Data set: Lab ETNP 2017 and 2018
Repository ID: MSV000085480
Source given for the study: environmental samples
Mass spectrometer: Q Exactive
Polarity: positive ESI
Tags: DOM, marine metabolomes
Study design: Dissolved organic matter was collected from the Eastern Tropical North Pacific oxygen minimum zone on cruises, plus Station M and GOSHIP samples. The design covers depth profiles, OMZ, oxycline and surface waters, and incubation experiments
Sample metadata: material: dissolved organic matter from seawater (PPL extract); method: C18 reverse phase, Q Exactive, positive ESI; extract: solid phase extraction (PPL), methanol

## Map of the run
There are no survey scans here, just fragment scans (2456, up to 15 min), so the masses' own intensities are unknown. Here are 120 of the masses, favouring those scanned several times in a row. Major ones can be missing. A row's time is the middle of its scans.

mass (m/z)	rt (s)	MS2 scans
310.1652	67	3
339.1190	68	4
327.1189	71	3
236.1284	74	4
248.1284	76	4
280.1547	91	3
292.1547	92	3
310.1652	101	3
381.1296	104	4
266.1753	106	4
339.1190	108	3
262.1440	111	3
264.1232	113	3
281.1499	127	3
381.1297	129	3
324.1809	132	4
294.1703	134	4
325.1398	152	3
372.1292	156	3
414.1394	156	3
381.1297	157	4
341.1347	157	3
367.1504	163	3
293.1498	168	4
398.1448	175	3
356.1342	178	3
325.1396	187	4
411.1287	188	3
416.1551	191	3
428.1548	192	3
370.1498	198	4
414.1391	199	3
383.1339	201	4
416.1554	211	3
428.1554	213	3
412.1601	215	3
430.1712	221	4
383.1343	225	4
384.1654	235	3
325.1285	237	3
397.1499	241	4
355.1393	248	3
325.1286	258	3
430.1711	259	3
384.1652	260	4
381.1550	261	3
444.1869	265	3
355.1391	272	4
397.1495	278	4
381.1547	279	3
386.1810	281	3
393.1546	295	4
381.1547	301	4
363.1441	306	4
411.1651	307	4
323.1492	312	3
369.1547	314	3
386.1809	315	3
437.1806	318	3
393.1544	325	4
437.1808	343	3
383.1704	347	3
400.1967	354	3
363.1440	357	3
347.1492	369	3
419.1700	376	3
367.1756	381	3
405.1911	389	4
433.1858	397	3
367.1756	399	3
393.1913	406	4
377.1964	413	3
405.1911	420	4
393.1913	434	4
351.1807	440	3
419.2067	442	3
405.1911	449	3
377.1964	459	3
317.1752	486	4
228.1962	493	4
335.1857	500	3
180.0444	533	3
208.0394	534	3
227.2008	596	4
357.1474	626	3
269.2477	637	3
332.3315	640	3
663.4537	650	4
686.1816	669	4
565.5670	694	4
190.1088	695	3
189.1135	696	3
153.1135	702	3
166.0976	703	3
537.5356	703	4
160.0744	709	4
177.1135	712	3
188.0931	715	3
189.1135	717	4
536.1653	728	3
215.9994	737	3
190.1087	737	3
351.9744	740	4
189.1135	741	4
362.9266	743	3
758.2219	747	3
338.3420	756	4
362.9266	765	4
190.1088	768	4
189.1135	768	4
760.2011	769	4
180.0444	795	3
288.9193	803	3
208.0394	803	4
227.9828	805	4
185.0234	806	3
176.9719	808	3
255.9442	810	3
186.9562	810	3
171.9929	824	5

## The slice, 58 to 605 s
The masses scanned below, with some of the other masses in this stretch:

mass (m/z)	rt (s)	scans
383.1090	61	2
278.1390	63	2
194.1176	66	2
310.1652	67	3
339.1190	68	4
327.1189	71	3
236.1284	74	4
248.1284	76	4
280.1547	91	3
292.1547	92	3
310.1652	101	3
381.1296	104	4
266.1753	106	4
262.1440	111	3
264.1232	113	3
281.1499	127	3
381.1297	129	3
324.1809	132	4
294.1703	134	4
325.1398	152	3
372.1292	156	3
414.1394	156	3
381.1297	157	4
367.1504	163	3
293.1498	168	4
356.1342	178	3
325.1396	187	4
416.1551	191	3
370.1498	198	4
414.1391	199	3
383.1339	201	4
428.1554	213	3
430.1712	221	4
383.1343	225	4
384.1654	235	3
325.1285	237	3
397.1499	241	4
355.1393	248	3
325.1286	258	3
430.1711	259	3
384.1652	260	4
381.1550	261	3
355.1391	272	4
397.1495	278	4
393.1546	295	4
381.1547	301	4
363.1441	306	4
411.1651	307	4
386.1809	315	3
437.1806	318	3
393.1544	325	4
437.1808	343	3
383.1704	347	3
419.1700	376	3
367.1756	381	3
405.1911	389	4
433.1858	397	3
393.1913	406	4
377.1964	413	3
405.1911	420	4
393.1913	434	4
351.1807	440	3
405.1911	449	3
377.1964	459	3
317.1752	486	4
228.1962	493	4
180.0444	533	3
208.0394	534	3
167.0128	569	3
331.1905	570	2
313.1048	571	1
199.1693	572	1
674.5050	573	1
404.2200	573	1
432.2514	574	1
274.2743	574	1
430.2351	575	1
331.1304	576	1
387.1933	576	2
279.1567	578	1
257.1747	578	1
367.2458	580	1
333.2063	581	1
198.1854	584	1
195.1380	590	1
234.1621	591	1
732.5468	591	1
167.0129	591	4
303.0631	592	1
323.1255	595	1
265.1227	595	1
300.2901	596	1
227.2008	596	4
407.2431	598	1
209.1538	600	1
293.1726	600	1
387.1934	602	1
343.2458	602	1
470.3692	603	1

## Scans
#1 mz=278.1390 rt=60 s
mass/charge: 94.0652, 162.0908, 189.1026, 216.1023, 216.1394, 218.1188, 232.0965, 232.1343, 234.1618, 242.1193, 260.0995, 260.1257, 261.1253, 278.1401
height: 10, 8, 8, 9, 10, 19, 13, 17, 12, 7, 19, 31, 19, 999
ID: Ion formula probably C15H20NO4+. This scan alone may not settle the call.

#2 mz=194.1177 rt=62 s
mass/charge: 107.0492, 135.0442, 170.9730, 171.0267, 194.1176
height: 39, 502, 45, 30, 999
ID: The ion is C11H16NO2+. This scan alone may not settle the call. (p = 0.97).
Fragment ions: m/z 107.0492 C7H7O+; m/z 135.0442 C8H7O2+; m/z 194.1176 C11H16NO2+ (precursor)

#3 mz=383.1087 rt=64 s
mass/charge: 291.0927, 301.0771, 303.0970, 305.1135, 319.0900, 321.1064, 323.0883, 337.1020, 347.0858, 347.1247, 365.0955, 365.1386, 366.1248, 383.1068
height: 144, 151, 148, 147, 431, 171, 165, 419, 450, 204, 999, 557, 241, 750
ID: Ion formula probably C16H19N2O9+.

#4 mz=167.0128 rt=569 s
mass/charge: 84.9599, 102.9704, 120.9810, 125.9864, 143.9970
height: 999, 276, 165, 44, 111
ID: Likely inorganic or metal-containing ion. (p = 0.80)

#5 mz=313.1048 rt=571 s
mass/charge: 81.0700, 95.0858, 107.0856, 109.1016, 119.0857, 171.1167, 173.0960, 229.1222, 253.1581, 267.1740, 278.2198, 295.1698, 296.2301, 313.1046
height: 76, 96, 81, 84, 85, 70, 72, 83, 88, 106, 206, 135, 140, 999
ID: Likely formula C16H18O5 ([M+Na]+, ion C16H18NaO5+). Another ion of the same compound would help confirm this. (p = 0.72).
Fragment ions: m/z 81.0700 C6H9+; m/z 95.0858 C7H11+; m/z 107.0856 C8H11+; m/z 109.1016 C8H13+; m/z 119.0857 C9H11+; m/z 171.1167 C13H15+; m/z 173.0960 C12H13O+; m/z 229.1222 C15H17O2+; m/z 313.1046 C16H18NaO5+ (precursor)

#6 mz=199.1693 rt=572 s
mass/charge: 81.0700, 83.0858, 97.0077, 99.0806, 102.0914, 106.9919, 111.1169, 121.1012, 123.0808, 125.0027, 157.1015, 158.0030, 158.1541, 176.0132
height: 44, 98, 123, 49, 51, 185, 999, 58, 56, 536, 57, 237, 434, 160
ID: The ion is C12H23O2+. Much of the strong signal is not assigned to this ion.

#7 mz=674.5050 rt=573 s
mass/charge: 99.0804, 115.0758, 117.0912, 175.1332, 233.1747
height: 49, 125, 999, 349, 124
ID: [M+NH4]+ of C33H68O12, probably PPG (11), CC(O)COC(C)COC(C)COC(C)COC(C)COC(C)COC(C)COC(C)COC(C)COC(C)COC(C)CO. (p = 0.71).
Structure candidates for C33H68O12 [M+NH4]+, most likely first: PPG (11), CC(O)COC(C)COC(C)COC(C)COC(C)COC(C)COC(C)COC(C)COC(C)COC(C)COC(C)CO 0.71; none of these 0.29
Fragment ions: m/z 99.0804 C6H11O+; m/z 115.0758 C6H11O2+; m/z 117.0912 C6H13O2+; m/z 175.1332 C9H19O3+; m/z 233.1747 C12H25O4+

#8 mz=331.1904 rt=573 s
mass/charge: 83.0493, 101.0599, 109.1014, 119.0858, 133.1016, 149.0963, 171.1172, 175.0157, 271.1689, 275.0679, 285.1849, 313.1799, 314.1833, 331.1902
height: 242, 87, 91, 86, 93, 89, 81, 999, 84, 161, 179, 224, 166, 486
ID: The ion is C20H27O4+.

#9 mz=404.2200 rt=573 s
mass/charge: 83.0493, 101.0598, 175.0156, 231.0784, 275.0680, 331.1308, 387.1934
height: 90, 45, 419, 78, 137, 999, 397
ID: Likely metal adduct ion. (p = 0.57)

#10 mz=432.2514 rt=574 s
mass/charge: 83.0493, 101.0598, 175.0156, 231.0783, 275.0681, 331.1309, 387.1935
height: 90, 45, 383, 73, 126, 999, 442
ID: Ion formula probably C21H39NO6P+. Another ion of the same compound would help confirm this. (p = 0.59).
Fragment ions: m/z 83.0493 C5H7O+; m/z 101.0598 C5H9O2+; m/z 175.0156 C6H8O4P+; m/z 231.0783 C10H16O4P+; m/z 275.0681 C11H16O6P+; m/z 331.1309 C15H24O6P+; m/z 387.1935 C19H32O6P+

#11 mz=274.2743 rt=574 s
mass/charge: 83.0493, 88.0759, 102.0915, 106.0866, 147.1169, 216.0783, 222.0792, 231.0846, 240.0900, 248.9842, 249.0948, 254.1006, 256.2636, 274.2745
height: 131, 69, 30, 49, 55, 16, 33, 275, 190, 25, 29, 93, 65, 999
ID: Ion formula probably C16H36NO2+.

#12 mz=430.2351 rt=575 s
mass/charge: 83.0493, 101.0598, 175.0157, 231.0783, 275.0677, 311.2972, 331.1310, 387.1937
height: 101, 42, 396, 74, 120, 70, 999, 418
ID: Small ions: 83.0493 C5H7O+. Candidate ion formulas, none certain: C21H37NO6P+, score 0.31. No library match.

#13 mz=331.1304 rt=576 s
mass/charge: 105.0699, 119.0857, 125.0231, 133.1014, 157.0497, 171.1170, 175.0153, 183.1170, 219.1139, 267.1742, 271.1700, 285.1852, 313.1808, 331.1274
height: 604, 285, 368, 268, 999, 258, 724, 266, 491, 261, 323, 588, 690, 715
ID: Small ions: 171.1170 C13H15+, 157.0497 C7H9O4+, 133.1014 C10H13+, 125.0231 C6H5O3+, 119.0857 C9H11+, 105.0699 C8H9+. Formula: undetermined. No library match.

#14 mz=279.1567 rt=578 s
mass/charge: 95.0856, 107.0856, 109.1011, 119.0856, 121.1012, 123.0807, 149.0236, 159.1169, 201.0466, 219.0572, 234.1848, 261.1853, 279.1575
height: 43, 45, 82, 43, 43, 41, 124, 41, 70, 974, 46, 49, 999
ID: Ion formula probably C14H24NaO4+.

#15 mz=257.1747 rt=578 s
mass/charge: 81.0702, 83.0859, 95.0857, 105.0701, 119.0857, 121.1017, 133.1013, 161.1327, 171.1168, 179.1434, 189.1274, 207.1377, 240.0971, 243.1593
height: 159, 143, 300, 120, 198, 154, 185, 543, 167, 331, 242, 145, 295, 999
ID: Tentatively the lipid FA 13:2;O2 methyl ester (C14H24O4, [M+H]+). (p = 0.55).
Fragment ions: m/z 81.0702 C6H9+; m/z 83.0859 C6H11+; m/z 95.0857 C7H11+; m/z 105.0701 C8H9+; m/z 119.0857 C9H11+; m/z 121.1017 C9H13+; m/z 133.1013 C10H13+; m/z 161.1327 C12H17+; m/z 171.1168 C13H15+; m/z 179.1434 C12H19O+; m/z 189.1274 C13H17O+; m/z 207.1377 C13H19O2+; m/z 243.1593 C13H23O4+

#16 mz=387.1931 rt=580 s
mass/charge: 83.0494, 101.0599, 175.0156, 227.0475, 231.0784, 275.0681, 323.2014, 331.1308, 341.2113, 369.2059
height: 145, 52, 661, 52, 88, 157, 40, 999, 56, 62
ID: Mass differences fit C4H8 to 331.1308. Small ions: 101.0599 C5H9O2+, 83.0494 C5H7O+. Candidate ion formulas, none certain: C19H32O6P+, score 0.35. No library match.

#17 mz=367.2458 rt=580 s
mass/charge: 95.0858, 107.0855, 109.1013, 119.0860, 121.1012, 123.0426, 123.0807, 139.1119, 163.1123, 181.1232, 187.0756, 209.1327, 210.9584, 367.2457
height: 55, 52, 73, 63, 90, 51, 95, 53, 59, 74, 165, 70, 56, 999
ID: Likely formula C19H36O5 ([M+Na]+, ion C19H36NaO5+). Another ion of the same compound would help confirm this. (p = 0.79).
Fragment ions: m/z 95.0858 C7H11+; m/z 107.0855 C8H11+; m/z 109.1013 C8H13+; m/z 119.0860 C9H11+; m/z 121.1012 C9H13+; m/z 123.0426 C5H8NaO2+; m/z 123.0807 C8H11O+; m/z 139.1119 C9H15O+; m/z 163.1123 C11H15O+; m/z 181.1232 C11H17O2+; m/z 367.2457 C19H36NaO5+ (precursor)

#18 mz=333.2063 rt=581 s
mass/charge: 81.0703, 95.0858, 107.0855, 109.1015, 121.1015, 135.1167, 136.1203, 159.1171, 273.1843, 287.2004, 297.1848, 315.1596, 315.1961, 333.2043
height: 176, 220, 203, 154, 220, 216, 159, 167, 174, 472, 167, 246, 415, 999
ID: Mass differences fit H2O to 315.1961, 2 H2O to 297.1848, CH2O2 to 287.2004, C2H4O2 to 273.1843. Small ions: 159.1171 C12H15+, 135.1167 C10H15+, 121.1015 C9H13+, 109.1015 C8H13+, 107.0855 C8H11+, 95.0858 C7H11+, 81.0703 C6H9+. Formula: undetermined. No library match.

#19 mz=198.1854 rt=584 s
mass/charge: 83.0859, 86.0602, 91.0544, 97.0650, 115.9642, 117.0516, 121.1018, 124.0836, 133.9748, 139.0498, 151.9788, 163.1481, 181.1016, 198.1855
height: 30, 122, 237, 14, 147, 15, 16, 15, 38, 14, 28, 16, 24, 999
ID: [M+H]+ of C12H23NO; best candidate, uncertain: N-Octyl-2-pyrrolidone, CCCCCCCCN1CCCC1=O. (p = 0.67).
Structure candidates for C12H23NO [M+H]+, most likely first: N-Octyl-2-pyrrolidone, CCCCCCCCN1CCCC1=O 0.67; N-octylbut-2-enamide, CC=CC(=O)NCCCCCCCC 0.04; none of these 0.29
Fragment ions: m/z 83.0859 C6H11+; m/z 86.0602 C4H8NO+; m/z 91.0544 C7H7+; m/z 97.0650 C6H9O+; m/z 121.1018 C9H13+; m/z 163.1481 C12H19+; m/z 198.1855 C12H24NO+ (precursor)

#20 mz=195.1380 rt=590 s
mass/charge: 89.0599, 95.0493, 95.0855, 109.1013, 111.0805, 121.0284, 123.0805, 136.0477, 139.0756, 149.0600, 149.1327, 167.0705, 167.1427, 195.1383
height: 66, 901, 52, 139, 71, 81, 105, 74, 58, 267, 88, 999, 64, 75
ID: The ion is C12H19O2+.

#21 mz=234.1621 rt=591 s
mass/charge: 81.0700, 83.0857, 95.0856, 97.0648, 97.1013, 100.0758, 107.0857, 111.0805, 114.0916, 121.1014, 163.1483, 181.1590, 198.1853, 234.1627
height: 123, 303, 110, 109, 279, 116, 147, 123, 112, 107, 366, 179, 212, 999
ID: Ion formula probably C12H25ClNO+. (p = 0.79).
Fragment ions: m/z 81.0700 C6H9+; m/z 83.0857 C6H11+; m/z 95.0856 C7H11+; m/z 97.0648 C6H9O+; m/z 97.1013 C7H13+; m/z 100.0758 C5H10NO+; m/z 107.0857 C8H11+; m/z 111.0805 C7H11O+; m/z 114.0916 C6H12NO+; m/z 121.1014 C9H13+; m/z 198.1853 C12H24NO+; m/z 234.1627 C12H25ClNO+ (precursor)

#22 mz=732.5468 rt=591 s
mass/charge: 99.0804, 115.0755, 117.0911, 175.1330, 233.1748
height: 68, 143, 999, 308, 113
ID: [M+NH4]+ of C36H74O13, probably PPG (12), CC(O)COC(C)COC(C)COC(C)COC(C)COC(C)COC(C)COC(C)COC(C)COC(C)COC(C)COC(C)CO. (p = 0.89).
Structure candidates for C36H74O13 [M+NH4]+, most likely first: PPG (12), CC(O)COC(C)COC(C)COC(C)COC(C)COC(C)COC(C)COC(C)COC(C)COC(C)COC(C)COC(C)CO 0.89; none of these 0.11
Fragment ions: m/z 99.0804 C6H11O+; m/z 115.0755 C6H11O2+; m/z 117.0911 C6H13O2+; m/z 175.1330 C9H19O3+; m/z 233.1748 C12H25O4+

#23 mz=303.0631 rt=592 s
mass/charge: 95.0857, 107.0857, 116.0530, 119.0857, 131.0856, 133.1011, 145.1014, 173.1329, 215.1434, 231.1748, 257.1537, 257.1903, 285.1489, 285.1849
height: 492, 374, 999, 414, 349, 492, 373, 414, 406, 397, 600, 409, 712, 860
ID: The ion is C10H20N2NaOS3+. Another ion of the same compound would help confirm this.

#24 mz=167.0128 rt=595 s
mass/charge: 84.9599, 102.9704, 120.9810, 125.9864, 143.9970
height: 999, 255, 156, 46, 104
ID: Likely inorganic or metal-containing ion. (p = 0.80)

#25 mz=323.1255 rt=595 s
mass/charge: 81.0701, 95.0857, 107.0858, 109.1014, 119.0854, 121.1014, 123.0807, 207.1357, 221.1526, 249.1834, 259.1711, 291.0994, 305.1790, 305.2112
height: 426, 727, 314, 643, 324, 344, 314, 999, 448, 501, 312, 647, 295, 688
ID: Likely formula C15H24O5 ([M+K]+, ion C15H24KO5+). Another ion of the same compound would help confirm this. (p = 0.85).
Fragment ions: m/z 81.0701 C6H9+; m/z 95.0857 C7H11+; m/z 107.0858 C8H11+; m/z 109.1014 C8H13+; m/z 119.0854 C9H11+; m/z 121.1014 C9H13+; m/z 123.0807 C8H11O+; m/z 291.0994 C14H20KO4+

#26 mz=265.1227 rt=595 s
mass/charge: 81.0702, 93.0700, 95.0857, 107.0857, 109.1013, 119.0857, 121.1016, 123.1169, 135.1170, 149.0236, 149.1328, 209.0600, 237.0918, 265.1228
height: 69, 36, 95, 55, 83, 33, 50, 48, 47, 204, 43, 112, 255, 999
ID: Ion formula probably C18H17O2+. (p = 0.88).
Fragment ions: m/z 81.0702 C6H9+; m/z 93.0700 C7H9+; m/z 95.0857 C7H11+; m/z 107.0857 C8H11+; m/z 119.0857 C9H11+; m/z 209.0600 C14H9O2+; m/z 237.0918 C16H13O2+; m/z 265.1228 C18H17O2+ (precursor)

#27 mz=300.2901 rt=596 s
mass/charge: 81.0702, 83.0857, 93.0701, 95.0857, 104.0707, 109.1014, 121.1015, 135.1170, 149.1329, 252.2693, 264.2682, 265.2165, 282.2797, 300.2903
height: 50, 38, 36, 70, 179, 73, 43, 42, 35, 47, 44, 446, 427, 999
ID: Likely formula C18H37NO2 ([M+H]+, ion C18H38NO2+). (p = 0.71).
Fragment ions: m/z 81.0702 C6H9+; m/z 83.0857 C6H11+; m/z 93.0701 C7H9+; m/z 95.0857 C7H11+; m/z 104.0707 C4H10NO2+; m/z 109.1014 C8H13+; m/z 121.1015 C9H13+; m/z 135.1170 C10H15+; m/z 149.1329 C11H17+; m/z 252.2693 C17H34N+; m/z 264.2682 C18H34N+; m/z 282.2797 C18H36NO+; m/z 300.2903 C18H38NO2+ (precursor)

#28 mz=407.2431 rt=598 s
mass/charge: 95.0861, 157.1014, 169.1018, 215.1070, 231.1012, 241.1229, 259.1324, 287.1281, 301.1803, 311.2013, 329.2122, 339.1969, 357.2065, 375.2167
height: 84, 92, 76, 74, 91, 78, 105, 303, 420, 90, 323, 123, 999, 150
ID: Likely formula C23H34O6 ([M+H]+, ion C23H35O6+). (p = 0.87).
Fragment ions: m/z 95.0861 C7H11+; m/z 157.1014 C12H13+; m/z 169.1018 C13H13+; m/z 215.1070 C14H15O2+; m/z 231.1012 C14H15O3+; m/z 259.1324 C16H19O3+; m/z 301.1803 C19H25O3+; m/z 311.2013 C21H27O2+; m/z 329.2122 C21H29O3+; m/z 339.1969 C22H27O3+; m/z 357.2065 C22H29O4+; m/z 375.2167 C22H31O5+

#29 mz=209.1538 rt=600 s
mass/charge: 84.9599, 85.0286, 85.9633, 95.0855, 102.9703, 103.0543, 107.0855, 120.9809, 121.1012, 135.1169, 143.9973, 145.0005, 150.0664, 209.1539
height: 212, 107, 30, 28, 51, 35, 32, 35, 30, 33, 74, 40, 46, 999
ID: The ion is C13H21O2+.

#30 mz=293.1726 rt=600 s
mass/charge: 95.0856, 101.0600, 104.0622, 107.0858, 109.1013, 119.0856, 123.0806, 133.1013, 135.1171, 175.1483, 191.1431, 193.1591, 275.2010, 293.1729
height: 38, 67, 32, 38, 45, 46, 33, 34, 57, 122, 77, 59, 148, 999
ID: Likely formula C15H26O4 ([M+Na]+, ion C15H26NaO4+). (p = 0.87).
Fragment ions: m/z 95.0856 C7H11+; m/z 101.0600 C5H9O2+; m/z 104.0622 C8H8+•; m/z 107.0858 C8H11+; m/z 109.1013 C8H13+; m/z 119.0856 C9H11+; m/z 123.0806 C8H11O+; m/z 133.1013 C10H13+; m/z 135.1171 C10H15+; m/z 175.1483 C13H19+; m/z 191.1431 C13H19O+; m/z 193.1591 C13H21O+; m/z 293.1729 C15H26NaO4+ (precursor)

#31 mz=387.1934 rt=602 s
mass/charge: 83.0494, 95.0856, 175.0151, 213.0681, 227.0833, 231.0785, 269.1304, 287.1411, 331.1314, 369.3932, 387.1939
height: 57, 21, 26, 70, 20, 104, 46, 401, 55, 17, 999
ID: Ion formula probably C21H27N2O5+. This scan alone may not settle the call.

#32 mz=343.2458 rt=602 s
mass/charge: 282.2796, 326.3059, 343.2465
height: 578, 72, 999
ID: The ion is C17H36NaO5+. Another ion of the same compound would help confirm this.

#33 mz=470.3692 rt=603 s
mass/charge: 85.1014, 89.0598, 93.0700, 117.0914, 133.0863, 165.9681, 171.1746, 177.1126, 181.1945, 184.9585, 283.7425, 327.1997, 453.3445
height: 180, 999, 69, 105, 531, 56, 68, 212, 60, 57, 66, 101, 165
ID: [M+NH4]+ of C23H48O8; best candidate, uncertain: CCCCCCCCCOCCOCCOCCOCCOCCOCCOCCO. (p = 0.61).
Structure candidates for C23H48O8 [M+NH4]+, most likely first: CCCCCCCCCOCCOCCOCCOCCOCCOCCOCCO 0.61; none of these 0.39
Fragment ions: m/z 85.1014 C6H13+; m/z 89.0598 C4H9O2+; m/z 93.0700 C7H9+; m/z 117.0914 C6H13O2+; m/z 133.0863 C6H13O3+; m/z 171.1746 C11H23O+; m/z 177.1126 C8H17O4+; m/z 181.1945 C13H25+

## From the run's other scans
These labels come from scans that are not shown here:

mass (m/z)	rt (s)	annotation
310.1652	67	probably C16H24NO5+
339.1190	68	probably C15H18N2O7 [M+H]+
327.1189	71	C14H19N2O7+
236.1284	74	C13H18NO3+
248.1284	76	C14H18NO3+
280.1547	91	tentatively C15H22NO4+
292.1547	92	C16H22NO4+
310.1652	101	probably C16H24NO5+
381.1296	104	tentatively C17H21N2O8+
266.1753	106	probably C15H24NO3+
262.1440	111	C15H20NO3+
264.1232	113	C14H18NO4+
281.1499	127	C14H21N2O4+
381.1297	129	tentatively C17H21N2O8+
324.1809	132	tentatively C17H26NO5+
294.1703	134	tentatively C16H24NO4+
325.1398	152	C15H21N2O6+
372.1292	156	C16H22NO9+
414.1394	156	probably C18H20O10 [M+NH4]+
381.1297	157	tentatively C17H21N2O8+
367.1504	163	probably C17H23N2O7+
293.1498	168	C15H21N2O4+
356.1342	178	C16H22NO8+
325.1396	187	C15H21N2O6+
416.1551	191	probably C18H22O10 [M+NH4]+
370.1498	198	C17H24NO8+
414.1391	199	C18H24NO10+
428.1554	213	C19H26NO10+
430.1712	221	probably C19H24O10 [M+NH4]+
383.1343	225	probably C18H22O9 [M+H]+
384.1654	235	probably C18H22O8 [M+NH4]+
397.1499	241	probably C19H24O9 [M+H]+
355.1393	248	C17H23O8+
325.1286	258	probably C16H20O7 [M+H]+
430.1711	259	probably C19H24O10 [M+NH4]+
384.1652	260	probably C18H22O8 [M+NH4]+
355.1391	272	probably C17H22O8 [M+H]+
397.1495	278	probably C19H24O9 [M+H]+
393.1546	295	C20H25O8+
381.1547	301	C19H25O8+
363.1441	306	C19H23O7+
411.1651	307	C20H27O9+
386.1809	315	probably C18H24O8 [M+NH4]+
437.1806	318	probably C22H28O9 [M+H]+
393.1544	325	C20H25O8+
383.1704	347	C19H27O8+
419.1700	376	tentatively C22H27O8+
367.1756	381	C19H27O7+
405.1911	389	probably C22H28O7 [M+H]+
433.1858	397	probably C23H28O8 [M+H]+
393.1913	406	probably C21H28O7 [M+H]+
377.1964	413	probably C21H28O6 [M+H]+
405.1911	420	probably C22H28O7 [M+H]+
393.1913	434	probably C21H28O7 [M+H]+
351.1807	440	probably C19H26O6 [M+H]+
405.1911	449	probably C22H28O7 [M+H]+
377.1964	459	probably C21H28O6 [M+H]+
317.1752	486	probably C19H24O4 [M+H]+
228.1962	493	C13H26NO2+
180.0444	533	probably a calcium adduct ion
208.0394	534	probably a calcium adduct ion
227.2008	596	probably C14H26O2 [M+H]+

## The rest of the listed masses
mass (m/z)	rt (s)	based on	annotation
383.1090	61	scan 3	tentatively C16H19N2O9+
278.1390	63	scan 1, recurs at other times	tentatively C15H20NO4+ (perhaps background, or a peak's tail)
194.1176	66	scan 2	probably C11H16NO2+
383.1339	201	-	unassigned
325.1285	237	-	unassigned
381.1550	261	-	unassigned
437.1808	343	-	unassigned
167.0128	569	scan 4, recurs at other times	probably an inorganic or metal-containing ion (perhaps background, or a peak's tail)
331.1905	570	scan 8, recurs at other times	probably C20H27O4+ (perhaps background, or a peak's tail)
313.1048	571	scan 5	probably C16H18O5 [M+Na]+
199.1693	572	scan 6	probably C12H23O2+ (the spectrum may be mixed)
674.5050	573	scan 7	likely PPG (11), C33H68O12 [M+NH4]+, usually a lab contaminant
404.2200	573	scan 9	probably a metal adduct ion
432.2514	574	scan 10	tentatively C21H39NO6P+
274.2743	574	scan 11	tentatively C16H36NO2+
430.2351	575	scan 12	unassigned
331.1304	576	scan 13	unassigned
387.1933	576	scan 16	unassigned
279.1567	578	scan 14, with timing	probably [M+Na]+ of the molecule that gives 257.1747 (tentatively FA 13:2;O2 methyl ester)
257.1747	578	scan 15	tentatively FA 13:2;O2 methyl ester, C14H24O4 [M+H]+
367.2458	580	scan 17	probably C19H36O5 [M+Na]+
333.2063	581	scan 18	unassigned
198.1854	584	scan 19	tentatively N-Octyl-2-pyrrolidone, C12H23NO [M+H]+, usually a lab contaminant
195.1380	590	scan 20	probably C12H19O2+
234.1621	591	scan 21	tentatively C12H25ClNO+
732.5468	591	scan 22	likely PPG (12), C36H74O13 [M+NH4]+, usually a lab contaminant
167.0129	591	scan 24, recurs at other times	probably an inorganic or metal-containing ion (perhaps background, or a peak's tail)
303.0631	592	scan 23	probably C10H20N2NaOS3+
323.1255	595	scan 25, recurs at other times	probably C15H24O5 [M+K]+ (perhaps background, or a peak's tail)
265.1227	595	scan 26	tentatively C18H17O2+
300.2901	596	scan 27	probably C18H37NO2 [M+H]+
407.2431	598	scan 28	probably C23H34O6 [M+H]+
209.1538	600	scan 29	probably C13H21O2+
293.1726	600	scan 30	probably C15H26O4 [M+Na]+
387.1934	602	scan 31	tentatively C21H27N2O5+
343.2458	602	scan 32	probably C17H36NaO5+
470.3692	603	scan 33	tentatively CCCCCCCCCOCCOCCOCCOCCOCCOCCOCCO, C23H48O8 [M+NH4]+, usually a lab contaminant

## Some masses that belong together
- At 578 s, 2 masses probably come from one molecule, tentatively FA 13:2;O2 methyl ester (C14H24O4): 257.1747 [M+H]+ and 279.1567 [M+Na]+.